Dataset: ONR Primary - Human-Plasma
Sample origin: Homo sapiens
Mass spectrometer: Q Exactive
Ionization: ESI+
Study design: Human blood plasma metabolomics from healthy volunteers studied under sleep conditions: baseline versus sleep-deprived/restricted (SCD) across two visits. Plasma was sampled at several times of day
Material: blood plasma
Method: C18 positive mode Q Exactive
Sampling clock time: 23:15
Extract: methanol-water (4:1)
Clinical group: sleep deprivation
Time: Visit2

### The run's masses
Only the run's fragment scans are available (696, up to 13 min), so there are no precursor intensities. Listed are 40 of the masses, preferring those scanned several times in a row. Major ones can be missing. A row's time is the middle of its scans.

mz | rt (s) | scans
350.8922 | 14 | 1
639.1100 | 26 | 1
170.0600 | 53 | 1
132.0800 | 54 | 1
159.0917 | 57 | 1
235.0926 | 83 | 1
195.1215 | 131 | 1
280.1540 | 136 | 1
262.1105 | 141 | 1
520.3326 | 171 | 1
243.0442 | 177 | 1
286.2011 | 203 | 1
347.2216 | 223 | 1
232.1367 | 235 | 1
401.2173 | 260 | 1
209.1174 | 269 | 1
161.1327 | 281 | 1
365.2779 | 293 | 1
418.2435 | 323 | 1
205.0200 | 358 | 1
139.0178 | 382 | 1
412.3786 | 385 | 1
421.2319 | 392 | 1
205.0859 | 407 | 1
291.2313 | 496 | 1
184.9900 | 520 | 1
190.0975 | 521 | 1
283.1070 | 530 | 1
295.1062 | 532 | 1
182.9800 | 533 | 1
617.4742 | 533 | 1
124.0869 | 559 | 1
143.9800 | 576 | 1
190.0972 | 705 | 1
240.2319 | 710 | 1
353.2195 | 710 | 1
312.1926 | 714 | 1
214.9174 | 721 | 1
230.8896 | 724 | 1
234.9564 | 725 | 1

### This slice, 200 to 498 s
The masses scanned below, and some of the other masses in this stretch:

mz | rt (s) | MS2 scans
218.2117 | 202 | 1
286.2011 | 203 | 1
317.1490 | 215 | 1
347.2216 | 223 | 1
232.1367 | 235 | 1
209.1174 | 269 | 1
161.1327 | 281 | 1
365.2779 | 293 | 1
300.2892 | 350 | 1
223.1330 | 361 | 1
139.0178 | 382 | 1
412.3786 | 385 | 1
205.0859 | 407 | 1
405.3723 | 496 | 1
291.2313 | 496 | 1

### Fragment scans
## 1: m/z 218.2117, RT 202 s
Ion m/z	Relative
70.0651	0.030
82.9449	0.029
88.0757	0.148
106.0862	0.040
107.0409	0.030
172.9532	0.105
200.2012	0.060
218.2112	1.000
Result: Composition C12H28NO2+; not identified further.
Peaks: 70.0651 C4H8N+; 88.0757 C4H10NO+; 106.0862 C4H12NO2+; 200.2012 C12H26NO+ (loss of H2O); 218.2112 C12H28NO2+ (precursor)

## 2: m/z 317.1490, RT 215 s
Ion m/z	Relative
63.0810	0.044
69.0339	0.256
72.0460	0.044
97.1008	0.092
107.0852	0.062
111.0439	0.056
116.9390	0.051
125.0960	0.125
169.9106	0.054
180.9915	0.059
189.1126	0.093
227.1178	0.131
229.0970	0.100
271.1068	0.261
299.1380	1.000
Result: Composition C17H21N2O4+; not identified further.
Peaks: 69.0339 C4H5O+; 97.1008 C7H13+; 107.0852 C8H11+; 111.0439 C6H7O2+; 125.0960 C8H13O+; 189.1126 C9H17O4+; 227.1178 C14H15N2O+ (loss of C3H6O3); 229.0970 C13H13N2O2+ (loss of C4H8O2); 271.1068 C15H15N2O3+ (loss of C2H6O); 299.1380 C17H19N2O3+ (loss of H2O)

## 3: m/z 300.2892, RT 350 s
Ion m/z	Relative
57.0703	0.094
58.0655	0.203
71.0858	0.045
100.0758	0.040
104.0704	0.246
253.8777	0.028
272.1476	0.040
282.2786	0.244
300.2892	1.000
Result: Composition C18H38NO2+; not identified further.
Peaks: 57.0703 C4H9+; 58.0655 C3H8N+; 71.0858 C5H11+; 100.0758 C5H10NO+; 104.0704 C4H10NO2+; 282.2786 C18H36NO+ (loss of H2O); 300.2892 C18H38NO2+ (precursor)
Chance of each structure: 0.06 laurcetium, CCCCCCCCCCCC[N+](C)(C)CC(=O)OCC as [M]+; 0.04 carboxymethyl-dimethyl-tetradecylazanium, CCCCCCCCCCCCCC[N+](C)(C)CC(=O)O as [M+H]+; 0.90 something else

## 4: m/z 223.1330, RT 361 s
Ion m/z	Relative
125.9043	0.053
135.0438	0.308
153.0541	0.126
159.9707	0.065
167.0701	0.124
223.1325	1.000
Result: Composition C13H19O3+; not identified further.
Peaks: 135.0438 C8H7O2+ (loss of C5H12O); 153.0541 C8H9O3+ (loss of C5H10); 167.0701 C9H11O3+ (loss of C4H8); 223.1325 C13H19O3+ (precursor)

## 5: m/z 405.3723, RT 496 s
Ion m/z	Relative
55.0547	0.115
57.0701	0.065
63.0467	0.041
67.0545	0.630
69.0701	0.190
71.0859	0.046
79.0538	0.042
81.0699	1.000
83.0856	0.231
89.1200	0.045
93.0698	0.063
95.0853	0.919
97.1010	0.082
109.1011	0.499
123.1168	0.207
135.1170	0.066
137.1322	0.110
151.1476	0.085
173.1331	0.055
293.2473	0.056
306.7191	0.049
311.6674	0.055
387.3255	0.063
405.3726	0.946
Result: Composition C27H49O2+; not identified further. Class: Fatty Acyls.
Peaks: 55.0547 C4H7+; 57.0701 C4H9+; 67.0545 C5H7+; 69.0701 C5H9+; 71.0859 C5H11+; 79.0538 C6H7+; 81.0699 C6H9+; 83.0856 C6H11+; 93.0698 C7H9+; 95.0853 C7H11+; 97.1010 C7H13+; 109.1011 C8H13+; 123.1168 C9H15+; 135.1170 C10H15+; 137.1322 C10H17+; 151.1476 C11H19+; 173.1331 C13H17+; 293.2473 C19H33O2+; 405.3726 C27H49O2+ (precursor)

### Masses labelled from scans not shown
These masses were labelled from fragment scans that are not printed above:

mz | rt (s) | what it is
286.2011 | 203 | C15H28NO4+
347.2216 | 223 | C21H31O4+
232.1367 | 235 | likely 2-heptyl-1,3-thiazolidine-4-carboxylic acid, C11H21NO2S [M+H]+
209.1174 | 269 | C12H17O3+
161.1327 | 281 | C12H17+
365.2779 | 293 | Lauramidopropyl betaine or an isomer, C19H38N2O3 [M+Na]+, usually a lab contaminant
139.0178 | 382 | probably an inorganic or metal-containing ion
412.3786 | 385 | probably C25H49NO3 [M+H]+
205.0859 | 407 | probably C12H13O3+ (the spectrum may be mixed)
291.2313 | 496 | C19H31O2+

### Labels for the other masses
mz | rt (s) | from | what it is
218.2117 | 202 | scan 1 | C12H28NO2+
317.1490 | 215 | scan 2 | C17H21N2O4+
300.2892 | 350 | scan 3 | C18H38NO2+
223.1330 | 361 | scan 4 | C13H19O3+
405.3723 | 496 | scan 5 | C27H49O2+